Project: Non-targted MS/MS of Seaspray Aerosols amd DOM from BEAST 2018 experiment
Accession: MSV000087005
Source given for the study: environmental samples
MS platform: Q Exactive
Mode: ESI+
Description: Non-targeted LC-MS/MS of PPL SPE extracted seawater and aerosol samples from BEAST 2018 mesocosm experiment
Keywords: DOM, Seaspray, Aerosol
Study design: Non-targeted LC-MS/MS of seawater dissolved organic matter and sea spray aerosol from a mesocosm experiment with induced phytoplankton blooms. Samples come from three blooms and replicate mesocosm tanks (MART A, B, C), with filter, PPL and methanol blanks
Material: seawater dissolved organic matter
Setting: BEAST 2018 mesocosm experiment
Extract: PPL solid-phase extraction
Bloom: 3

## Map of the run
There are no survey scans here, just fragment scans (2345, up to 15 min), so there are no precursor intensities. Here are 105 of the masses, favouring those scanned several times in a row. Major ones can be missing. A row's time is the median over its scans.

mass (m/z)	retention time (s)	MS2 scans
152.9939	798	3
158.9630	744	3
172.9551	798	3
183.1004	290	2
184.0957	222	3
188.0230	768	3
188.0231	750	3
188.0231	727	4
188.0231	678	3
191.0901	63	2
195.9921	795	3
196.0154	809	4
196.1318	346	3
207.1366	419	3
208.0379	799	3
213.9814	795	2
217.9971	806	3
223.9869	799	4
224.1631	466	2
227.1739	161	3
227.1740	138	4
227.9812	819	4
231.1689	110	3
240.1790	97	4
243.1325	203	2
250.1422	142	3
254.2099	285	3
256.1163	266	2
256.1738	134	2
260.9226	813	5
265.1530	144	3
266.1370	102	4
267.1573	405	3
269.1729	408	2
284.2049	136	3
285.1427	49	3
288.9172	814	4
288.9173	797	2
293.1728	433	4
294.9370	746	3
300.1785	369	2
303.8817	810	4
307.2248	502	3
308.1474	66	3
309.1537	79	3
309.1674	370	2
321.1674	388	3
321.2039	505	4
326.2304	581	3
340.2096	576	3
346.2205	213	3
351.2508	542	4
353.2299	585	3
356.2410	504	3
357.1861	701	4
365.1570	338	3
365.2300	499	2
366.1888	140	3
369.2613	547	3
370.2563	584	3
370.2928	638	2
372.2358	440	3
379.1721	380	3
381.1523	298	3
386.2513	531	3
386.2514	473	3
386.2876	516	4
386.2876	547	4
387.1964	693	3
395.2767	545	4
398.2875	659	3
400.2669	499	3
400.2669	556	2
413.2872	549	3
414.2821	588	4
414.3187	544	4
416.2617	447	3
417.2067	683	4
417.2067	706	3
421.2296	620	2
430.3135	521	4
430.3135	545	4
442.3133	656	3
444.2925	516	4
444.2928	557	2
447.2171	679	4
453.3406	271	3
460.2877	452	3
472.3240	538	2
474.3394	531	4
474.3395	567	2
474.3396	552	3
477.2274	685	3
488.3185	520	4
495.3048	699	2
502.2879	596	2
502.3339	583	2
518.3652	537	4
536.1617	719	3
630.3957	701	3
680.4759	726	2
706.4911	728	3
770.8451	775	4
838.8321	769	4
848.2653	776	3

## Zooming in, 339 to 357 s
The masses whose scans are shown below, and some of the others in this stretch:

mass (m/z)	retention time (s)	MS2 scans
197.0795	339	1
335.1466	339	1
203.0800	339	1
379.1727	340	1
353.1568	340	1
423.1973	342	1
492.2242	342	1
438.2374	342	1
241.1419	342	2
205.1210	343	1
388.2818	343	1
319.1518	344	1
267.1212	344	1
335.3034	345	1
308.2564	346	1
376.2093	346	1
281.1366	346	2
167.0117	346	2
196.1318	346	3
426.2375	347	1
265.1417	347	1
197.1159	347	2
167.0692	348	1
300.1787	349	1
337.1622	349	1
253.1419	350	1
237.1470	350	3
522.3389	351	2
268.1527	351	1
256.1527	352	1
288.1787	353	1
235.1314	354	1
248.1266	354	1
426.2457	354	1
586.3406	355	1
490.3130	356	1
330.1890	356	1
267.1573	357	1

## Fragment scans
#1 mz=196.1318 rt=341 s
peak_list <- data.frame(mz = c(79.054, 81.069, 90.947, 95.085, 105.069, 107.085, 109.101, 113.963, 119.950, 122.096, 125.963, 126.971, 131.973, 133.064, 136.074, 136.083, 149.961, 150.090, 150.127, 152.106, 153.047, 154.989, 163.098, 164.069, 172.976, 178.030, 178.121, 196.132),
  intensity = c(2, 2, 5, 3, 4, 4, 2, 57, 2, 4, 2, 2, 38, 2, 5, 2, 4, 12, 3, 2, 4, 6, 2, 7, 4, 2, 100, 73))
The ion is C11H18NO2+. Confidence 0.99.
Annotated peaks:
  196.132 = C11H18NO2+ (precursor)
  178.121 = C11H16NO+
  150.090 = C9H12NO+
  136.074 = C8H10NO+

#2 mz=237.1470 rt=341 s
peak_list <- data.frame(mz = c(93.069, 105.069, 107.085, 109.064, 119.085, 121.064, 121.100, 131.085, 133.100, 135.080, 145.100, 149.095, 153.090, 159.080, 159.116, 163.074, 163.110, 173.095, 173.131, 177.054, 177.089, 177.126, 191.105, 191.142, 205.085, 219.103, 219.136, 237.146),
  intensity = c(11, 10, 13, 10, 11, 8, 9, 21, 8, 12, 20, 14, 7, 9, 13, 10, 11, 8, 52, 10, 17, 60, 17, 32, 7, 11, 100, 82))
Level 3: related to the [M+H]+ ion of parthenolide, C=C1C(=O)OC2C1CCC(C)=CCCC1(C)OC21, with -C (-12.0000 Da). That gives C14H20O3 ([M+H]+). The formula is firmer than the structure.
Annotated peaks:
  237.146 = C14H21O3+ (precursor)
  219.136 = C14H19O2+
  191.142 = C13H19O+
  191.105 = C12H15O2+
  177.126 = C12H17O+
  177.089 = C11H13O2+
  173.131 = C13H17+
  173.095 = C12H13O+
  163.110 = C11H15O+
  163.074 = C10H11O2+
  159.116 = C12H15+
  159.080 = C11H11O+
  149.095 = C10H13O+
  145.100 = C11H13+
  135.080 = C9H11O+
  133.100 = C10H13+
  131.085 = C10H11+
  121.100 = C9H13+
  121.064 = C8H9O+
  119.085 = C9H11+
  109.064 = C7H9O+
  107.085 = C8H11+
  105.069 = C8H9+
  93.069 = C7H9+

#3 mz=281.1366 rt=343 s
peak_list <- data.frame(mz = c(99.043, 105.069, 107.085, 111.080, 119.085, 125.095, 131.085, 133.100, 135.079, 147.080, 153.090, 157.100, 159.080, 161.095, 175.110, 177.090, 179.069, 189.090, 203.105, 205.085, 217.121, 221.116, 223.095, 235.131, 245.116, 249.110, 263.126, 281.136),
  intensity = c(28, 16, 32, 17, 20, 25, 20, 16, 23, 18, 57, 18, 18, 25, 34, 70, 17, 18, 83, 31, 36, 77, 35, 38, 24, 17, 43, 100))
C15H21O5+; most likely C15H20O5 as [M+H]+. No structure assigned. Confidence 0.85.
Annotated peaks:
  281.136 = C15H21O5+ (precursor)
  263.126 = C15H19O4+
  249.110 = C14H17O4+
  245.116 = C15H17O3+
  235.131 = C14H19O3+
  223.095 = C12H15O4+
  221.116 = C13H17O3+
  217.121 = C14H17O2+
  205.085 = C12H13O3+
  203.105 = C13H15O2+
  189.090 = C12H13O2+
  179.069 = C10H11O3+
  177.090 = C11H13O2+
  175.110 = C12H15O+
  161.095 = C11H13O+
  159.080 = C11H11O+
  157.100 = C12H13+
  153.090 = C9H13O2+
  147.080 = C10H11O+
  135.079 = C9H11O+
  133.100 = C10H13+
  131.085 = C10H11+
  125.095 = C8H13O+
  119.085 = C9H11+
  111.080 = C7H11O+
  107.085 = C8H11+
  105.069 = C8H9+
  99.043 = C5H7O2+

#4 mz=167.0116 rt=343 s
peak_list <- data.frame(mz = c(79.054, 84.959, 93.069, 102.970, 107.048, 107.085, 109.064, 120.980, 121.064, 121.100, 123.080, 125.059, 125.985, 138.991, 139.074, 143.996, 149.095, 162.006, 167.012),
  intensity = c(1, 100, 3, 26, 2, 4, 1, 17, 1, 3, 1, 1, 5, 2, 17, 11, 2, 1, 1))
Likely inorganic or metal-containing ion. Confidence 0.80.

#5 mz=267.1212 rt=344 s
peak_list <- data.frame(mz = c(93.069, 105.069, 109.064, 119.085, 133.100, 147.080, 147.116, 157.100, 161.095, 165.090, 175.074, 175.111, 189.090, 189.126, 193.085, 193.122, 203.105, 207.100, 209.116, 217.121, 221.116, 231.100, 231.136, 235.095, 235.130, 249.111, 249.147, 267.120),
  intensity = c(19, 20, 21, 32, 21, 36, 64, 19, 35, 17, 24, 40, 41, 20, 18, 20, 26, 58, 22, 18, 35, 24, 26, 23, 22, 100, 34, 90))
The ion is C14H19O5+. Confidence 0.98.
Annotated peaks:
  267.120 = C14H19O5+ (precursor)
  249.111 = C14H17O4+
  235.095 = C13H15O4+
  231.100 = C14H15O3+
  221.116 = C13H17O3+
  209.116 = C12H17O3+
  207.100 = C12H15O3+
  203.105 = C13H15O2+
  193.122 = C12H17O2+
  193.085 = C11H13O3+
  189.126 = C13H17O+
  189.090 = C12H13O2+
  175.111 = C12H15O+
  175.074 = C11H11O2+
  165.090 = C10H13O2+
  161.095 = C11H13O+
  157.100 = C12H13+
  147.116 = C11H15+
  147.080 = C10H11O+
  133.100 = C10H13+
  119.085 = C9H11+
  109.064 = C7H9O+
  105.069 = C8H9+
  93.069 = C7H9+

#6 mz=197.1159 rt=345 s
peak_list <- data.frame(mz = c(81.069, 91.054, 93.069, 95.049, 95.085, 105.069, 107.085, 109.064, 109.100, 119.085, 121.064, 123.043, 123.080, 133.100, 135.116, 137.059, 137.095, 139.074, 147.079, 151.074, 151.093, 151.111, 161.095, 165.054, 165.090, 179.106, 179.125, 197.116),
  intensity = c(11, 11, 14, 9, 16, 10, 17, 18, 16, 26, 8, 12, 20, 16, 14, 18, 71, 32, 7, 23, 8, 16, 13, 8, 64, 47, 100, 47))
The ion is C11H17O3+. Confidence 1.00.
Annotated peaks:
  197.116 = C11H17O3+ (precursor)
  179.106 = C11H15O2+
  165.090 = C10H13O2+
  161.095 = C11H13O+
  151.111 = C10H15O+
  151.074 = C9H11O2+
  147.079 = C10H11O+
  139.074 = C8H11O2+
  137.095 = C9H13O+
  137.059 = C8H9O2+
  135.116 = C10H15+
  133.100 = C10H13+
  123.080 = C8H11O+
  123.043 = C7H7O2+
  121.064 = C8H9O+
  119.085 = C9H11+
  109.100 = C8H13+
  109.064 = C7H9O+
  107.085 = C8H11+
  105.069 = C8H9+
  95.085 = C7H11+
  95.049 = C6H7O+
  93.069 = C7H9+
  91.054 = C7H7+
  81.069 = C6H9+

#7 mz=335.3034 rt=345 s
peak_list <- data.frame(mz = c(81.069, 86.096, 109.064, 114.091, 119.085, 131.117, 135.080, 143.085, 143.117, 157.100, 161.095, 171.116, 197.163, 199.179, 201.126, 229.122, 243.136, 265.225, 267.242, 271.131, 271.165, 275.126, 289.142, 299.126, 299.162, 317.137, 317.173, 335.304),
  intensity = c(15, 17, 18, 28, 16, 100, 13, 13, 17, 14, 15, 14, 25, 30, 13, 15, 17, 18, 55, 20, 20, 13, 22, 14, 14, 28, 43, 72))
C21H39N2O+; most likely C21H38N2O as [M+H]+. No structure assigned. This scan alone may not settle the call. Confidence 0.81.
Possible structures for C21H38N2O [M+H]+ (probability):
  CC(=O)NCCCCN(CC=C(C)C)CC=C(C)CCC=C(C)C (in silico) 0.13
  other 0.87
Annotated peaks:
  335.304 = C21H39N2O+ (precursor)
  267.242 = C16H31N2O+
  265.225 = C16H29N2O+
  199.179 = C11H23N2O+
  197.163 = C11H21N2O+
  171.116 = C13H15+
  161.095 = C11H13O+
  157.100 = C12H13+
  143.117 = C7H15N2O+
  143.085 = C11H11+
  135.080 = C9H11O+
  131.117 = C6H15N2O+
  119.085 = C9H11+
  114.091 = C6H12NO+
  109.064 = C7H9O+
  86.096 = C5H12N+
  81.069 = C6H9+

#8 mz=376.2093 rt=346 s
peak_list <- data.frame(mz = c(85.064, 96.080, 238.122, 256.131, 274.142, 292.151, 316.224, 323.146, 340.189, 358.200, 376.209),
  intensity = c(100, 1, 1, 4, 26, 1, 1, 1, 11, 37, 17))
The ion is C21H30NO5+. Confidence 0.99.
Annotated peaks:
  376.209 = C21H30NO5+ (precursor)
  358.200 = C21H28NO4+
  340.189 = C21H26NO3+
  274.142 = C16H20NO3+
  256.131 = C16H18NO2+
  85.064 = C5H9O+

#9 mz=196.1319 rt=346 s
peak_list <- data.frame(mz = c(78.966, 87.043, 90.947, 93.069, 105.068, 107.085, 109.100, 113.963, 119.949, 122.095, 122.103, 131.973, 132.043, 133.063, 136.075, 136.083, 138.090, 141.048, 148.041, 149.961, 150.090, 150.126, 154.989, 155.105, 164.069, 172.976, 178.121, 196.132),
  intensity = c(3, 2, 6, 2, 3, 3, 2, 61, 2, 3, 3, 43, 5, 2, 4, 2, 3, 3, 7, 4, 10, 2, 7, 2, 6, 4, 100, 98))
The ion is C11H18NO2+. This scan alone may not settle the call.

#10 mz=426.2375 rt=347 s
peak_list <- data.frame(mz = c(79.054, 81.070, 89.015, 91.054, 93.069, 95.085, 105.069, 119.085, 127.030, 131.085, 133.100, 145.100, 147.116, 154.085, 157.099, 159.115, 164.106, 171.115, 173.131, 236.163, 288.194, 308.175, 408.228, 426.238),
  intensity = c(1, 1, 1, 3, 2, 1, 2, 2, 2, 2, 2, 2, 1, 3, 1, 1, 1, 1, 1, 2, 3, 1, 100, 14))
The ion is C24H37KNO3+. This ion alone may not settle the call. Confidence 0.92.
Annotated peaks:
  426.238 = C24H37KNO3+ (precursor)
  408.228 = C24H35KNO2+

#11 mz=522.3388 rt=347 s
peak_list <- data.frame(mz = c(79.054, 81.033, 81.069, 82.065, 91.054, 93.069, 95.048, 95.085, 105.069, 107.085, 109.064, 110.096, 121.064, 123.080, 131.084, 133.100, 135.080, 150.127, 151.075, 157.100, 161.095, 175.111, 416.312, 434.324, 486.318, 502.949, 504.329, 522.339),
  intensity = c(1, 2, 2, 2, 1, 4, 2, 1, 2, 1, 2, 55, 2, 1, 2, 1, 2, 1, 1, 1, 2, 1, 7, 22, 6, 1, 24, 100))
The ion is C29H48NO7+. Confidence 0.99.
Annotated peaks:
  522.339 = C29H48NO7+ (precursor)
  504.329 = C29H46NO6+
  486.318 = C29H44NO5+
  434.324 = C26H44NO4+
  416.312 = C26H42NO3+
  110.096 = C7H12N+
  93.069 = C7H9+

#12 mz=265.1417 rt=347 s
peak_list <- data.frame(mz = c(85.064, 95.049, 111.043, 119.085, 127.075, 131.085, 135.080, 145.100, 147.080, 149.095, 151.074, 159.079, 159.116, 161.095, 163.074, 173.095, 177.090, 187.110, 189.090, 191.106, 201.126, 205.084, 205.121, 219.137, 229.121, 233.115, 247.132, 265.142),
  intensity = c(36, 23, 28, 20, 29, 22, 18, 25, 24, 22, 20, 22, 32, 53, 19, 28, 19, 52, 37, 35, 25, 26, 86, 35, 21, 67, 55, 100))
The ion is C15H21O4+. Confidence 1.00.
Annotated peaks:
  265.142 = C15H21O4+ (precursor)
  247.132 = C15H19O3+
  233.115 = C14H17O3+
  229.121 = C15H17O2+
  219.137 = C14H19O2+
  205.121 = C13H17O2+
  205.084 = C12H13O3+
  201.126 = C14H17O+
  191.106 = C12H15O2+
  189.090 = C12H13O2+
  187.110 = C13H15O+
  177.090 = C11H13O2+
  173.095 = C12H13O+
  163.074 = C10H11O2+
  161.095 = C11H13O+
  159.116 = C12H15+
  159.079 = C11H11O+
  151.074 = C9H11O2+
  149.095 = C10H13O+
  147.080 = C10H11O+
  145.100 = C11H13+
  135.080 = C9H11O+
  131.085 = C10H11+
  127.075 = C7H11O2+
  119.085 = C9H11+
  111.043 = C6H7O2+
  95.049 = C6H7O+
  85.064 = C5H9O+

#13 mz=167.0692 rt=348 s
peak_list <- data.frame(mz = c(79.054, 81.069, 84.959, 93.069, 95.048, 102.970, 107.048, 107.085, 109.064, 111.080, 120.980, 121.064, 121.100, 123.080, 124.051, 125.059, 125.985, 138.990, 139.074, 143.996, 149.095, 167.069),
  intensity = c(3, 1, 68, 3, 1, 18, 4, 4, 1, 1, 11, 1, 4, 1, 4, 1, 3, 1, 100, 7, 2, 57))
Tentative composition C9H11O3+. Confidence 0.59.
Possible structures for C9H10O3 [M+H]+ (probability):
  3,5-Dimethoxybenzaldehyde, COc1cc(C=O)cc(OC)c1 0.47
  other 0.53
Annotated peaks:
  167.069 = C9H11O3+ (precursor)
  139.074 = C8H11O2+

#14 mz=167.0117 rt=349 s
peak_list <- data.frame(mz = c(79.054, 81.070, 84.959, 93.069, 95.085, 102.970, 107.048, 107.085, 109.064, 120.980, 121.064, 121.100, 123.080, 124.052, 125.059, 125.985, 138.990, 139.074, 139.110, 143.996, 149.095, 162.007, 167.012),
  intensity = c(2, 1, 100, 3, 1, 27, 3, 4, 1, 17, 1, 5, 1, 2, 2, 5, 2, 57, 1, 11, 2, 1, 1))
Likely inorganic or metal-containing ion. This scan alone may not settle the call. Confidence 0.78.

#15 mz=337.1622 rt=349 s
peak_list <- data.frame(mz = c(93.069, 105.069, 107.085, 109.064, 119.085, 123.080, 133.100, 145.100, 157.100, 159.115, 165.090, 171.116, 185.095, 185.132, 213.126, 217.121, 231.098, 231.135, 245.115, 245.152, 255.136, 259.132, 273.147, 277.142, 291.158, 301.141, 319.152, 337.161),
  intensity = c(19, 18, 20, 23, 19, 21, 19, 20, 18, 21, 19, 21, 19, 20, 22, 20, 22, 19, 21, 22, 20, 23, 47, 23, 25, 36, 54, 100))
C18H25O6+; most likely C18H24O6 as [M+H]+. No structure assigned. Confidence 0.93.
Annotated peaks:
  337.161 = C18H25O6+ (precursor)
  319.152 = C18H23O5+
  301.141 = C18H21O4+
  291.158 = C17H23O4+
  277.142 = C16H21O4+
  273.147 = C17H21O3+
  259.132 = C16H19O3+
  255.136 = C17H19O2+
  245.152 = C16H21O2+
  245.115 = C15H17O3+
  217.121 = C14H17O2+
  213.126 = C15H17O+
  185.132 = C14H17+
  185.095 = C13H13O+
  171.116 = C13H15+
  165.090 = C10H13O2+
  159.115 = C12H15+
  157.100 = C12H13+
  145.100 = C11H13+
  133.100 = C10H13+
  123.080 = C8H11O+
  119.085 = C9H11+
  109.064 = C7H9O+
  107.085 = C8H11+
  105.069 = C8H9+
  93.069 = C7H9+

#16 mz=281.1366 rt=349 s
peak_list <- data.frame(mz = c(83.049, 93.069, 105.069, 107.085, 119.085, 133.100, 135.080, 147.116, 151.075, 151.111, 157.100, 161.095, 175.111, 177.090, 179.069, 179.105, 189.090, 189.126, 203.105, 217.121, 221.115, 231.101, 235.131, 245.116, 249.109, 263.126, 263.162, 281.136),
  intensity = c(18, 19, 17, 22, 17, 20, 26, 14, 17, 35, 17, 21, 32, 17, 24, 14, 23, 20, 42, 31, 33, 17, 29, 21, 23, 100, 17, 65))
The ion is C15H21O5+. Confidence 1.00.
Annotated peaks:
  281.136 = C15H21O5+ (precursor)
  263.126 = C15H19O4+
  245.116 = C15H17O3+
  235.131 = C14H19O3+
  231.101 = C14H15O3+
  221.115 = C13H17O3+
  217.121 = C14H17O2+
  203.105 = C13H15O2+
  189.126 = C13H17O+
  189.090 = C12H13O2+
  179.105 = C11H15O2+
  179.069 = C10H11O3+
  177.090 = C11H13O2+
  175.111 = C12H15O+
  161.095 = C11H13O+
  157.100 = C12H13+
  151.111 = C10H15O+
  151.075 = C9H11O2+
  147.116 = C11H15+
  135.080 = C9H11O+
  133.100 = C10H13+
  119.085 = C9H11+
  107.085 = C8H11+
  105.069 = C8H9+
  93.069 = C7H9+
  83.049 = C5H7O+

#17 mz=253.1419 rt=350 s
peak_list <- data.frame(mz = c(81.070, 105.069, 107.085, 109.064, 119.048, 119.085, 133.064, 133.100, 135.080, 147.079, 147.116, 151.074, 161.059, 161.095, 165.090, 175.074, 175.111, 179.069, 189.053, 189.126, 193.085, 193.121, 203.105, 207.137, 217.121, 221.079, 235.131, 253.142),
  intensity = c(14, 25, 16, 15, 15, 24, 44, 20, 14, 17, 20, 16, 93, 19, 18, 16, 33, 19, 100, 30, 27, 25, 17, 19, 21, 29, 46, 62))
C14H21O4+; most likely C14H20O4 as [M+H]+. No structure assigned. Confidence 0.86.
Annotated peaks:
  253.142 = C14H21O4+ (precursor)
  235.131 = C14H19O3+
  217.121 = C14H17O2+
  207.137 = C13H19O2+
  203.105 = C13H15O2+
  193.121 = C12H17O2+
  193.085 = C11H13O3+
  189.126 = C13H17O+
  179.069 = C10H11O3+
  175.111 = C12H15O+
  175.074 = C11H11O2+
  165.090 = C10H13O2+
  161.095 = C11H13O+
  151.074 = C9H11O2+
  147.116 = C11H15+
  147.079 = C10H11O+
  135.080 = C9H11O+
  133.100 = C10H13+
  133.064 = C9H9O+
  119.085 = C9H11+
  119.048 = C8H7O+
  109.064 = C7H9O+
  107.085 = C8H11+
  105.069 = C8H9+
  81.070 = C6H9+

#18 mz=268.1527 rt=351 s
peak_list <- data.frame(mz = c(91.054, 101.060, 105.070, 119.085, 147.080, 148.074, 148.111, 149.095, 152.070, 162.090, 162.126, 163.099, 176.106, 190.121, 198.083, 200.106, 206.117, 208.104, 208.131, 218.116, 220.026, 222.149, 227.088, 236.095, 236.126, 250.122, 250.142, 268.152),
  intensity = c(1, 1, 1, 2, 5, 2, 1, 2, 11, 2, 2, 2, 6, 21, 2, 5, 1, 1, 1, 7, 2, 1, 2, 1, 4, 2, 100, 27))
The ion is C14H22NO4+. Confidence 1.00.
Annotated peaks:
  268.152 = C14H22NO4+ (precursor)
  250.142 = C14H20NO3+
  236.126 = C13H18NO3+
  218.116 = C13H16NO2+
  200.106 = C13H14NO+
  190.121 = C12H16NO+
  176.106 = C11H14NO+
  152.070 = C8H10NO2+
  147.080 = C10H11O+

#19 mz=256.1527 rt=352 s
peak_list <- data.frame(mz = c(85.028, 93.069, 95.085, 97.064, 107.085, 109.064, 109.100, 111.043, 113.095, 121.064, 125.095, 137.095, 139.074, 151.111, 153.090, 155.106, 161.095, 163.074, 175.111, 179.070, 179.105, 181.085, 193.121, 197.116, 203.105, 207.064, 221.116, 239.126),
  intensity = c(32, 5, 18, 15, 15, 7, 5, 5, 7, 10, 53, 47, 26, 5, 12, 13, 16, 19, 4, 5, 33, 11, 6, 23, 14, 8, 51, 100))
The ion is C13H22NO4+. Confidence 1.00.
Annotated peaks:
  239.126 = C13H19O4+
  221.116 = C13H17O3+
  203.105 = C13H15O2+
  197.116 = C11H17O3+
  193.121 = C12H17O2+
  181.085 = C10H13O3+
  179.105 = C11H15O2+
  179.070 = C10H11O3+
  175.111 = C12H15O+
  163.074 = C10H11O2+
  161.095 = C11H13O+
  155.106 = C9H15O2+
  153.090 = C9H13O2+
  151.111 = C10H15O+
  139.074 = C8H11O2+
  137.095 = C9H13O+
  125.095 = C8H13O+
  121.064 = C8H9O+
  113.095 = C7H13O+
  111.043 = C6H7O2+
  109.100 = C8H13+
  109.064 = C7H9O+
  107.085 = C8H11+
  97.064 = C6H9O+
  95.085 = C7H11+
  93.069 = C7H9+
  85.028 = C4H5O2+

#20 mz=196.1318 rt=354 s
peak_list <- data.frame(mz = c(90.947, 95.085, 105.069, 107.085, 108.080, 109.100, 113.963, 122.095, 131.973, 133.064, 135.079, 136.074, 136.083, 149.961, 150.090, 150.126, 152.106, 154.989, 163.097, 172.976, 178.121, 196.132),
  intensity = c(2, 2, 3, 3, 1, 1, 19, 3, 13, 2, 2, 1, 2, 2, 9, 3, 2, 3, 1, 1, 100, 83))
The ion is C11H18NO2+. Confidence 1.00.
Annotated peaks:
  196.132 = C11H18NO2+ (precursor)
  178.121 = C11H16NO+
  150.090 = C9H12NO+

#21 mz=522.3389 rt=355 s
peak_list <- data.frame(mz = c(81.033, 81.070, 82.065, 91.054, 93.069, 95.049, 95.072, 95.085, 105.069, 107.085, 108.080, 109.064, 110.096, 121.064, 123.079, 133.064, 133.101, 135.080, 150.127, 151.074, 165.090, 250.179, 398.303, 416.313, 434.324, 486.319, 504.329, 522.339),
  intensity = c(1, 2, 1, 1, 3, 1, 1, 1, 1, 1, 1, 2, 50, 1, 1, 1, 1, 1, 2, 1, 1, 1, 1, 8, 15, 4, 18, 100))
The ion is C29H48NO7+. Confidence 0.99.
Annotated peaks:
  522.339 = C29H48NO7+ (precursor)
  504.329 = C29H46NO6+
  486.319 = C29H44NO5+
  434.324 = C26H44NO4+
  416.313 = C26H42NO3+
  110.096 = C7H12N+
  93.069 = C7H9+

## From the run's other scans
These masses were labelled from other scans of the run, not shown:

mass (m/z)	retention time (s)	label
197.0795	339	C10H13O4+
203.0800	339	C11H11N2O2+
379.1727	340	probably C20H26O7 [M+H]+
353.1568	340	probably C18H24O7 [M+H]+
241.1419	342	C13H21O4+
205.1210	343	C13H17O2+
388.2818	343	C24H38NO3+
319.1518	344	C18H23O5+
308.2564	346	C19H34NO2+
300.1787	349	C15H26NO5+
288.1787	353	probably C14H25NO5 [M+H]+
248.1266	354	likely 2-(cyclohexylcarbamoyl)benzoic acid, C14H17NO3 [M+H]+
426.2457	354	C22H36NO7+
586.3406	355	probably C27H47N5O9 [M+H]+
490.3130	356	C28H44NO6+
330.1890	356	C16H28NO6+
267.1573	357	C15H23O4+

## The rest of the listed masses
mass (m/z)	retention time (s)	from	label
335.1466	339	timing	probably [M+H-H2O]+ of the molecule that gives 353.1568 (C18H24O7)
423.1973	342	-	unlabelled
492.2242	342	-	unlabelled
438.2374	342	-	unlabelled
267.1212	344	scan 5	C14H19O5+
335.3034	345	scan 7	probably C21H38N2O [M+H]+
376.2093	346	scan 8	C21H30NO5+
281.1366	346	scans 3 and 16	probably C15H20O5 [M+H]+
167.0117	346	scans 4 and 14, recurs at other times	probably an inorganic or metal-containing ion (perhaps background, or a peak's tail)
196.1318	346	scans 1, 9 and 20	C11H18NO2+
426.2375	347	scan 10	probably C24H37KNO3+
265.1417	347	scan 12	C15H21O4+
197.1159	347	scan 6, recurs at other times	C11H17O3+ (perhaps background, or a peak's tail)
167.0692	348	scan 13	tentatively C9H11O3+
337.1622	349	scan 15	probably C18H24O6 [M+H]+
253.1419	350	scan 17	probably C14H20O4 [M+H]+
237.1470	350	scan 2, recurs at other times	probably C14H20O3 [M+H]+ (perhaps background, or a peak's tail)
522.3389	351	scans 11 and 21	C29H48NO7+
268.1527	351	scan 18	C14H22NO4+
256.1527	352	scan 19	C13H22NO4+
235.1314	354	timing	probably [M+H-H2O]+ of the molecule that gives 253.1419 (C14H20O4)

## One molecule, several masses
- At 340 s, 2 masses probably come from one molecule, C18H24O7: 353.1568 [M+H]+ and 335.1466 [M+H-H2O]+.
- At 350 s, 2 masses probably come from one molecule, C14H20O4: 253.1419 [M+H]+ and 235.1314 [M+H-H2O]+.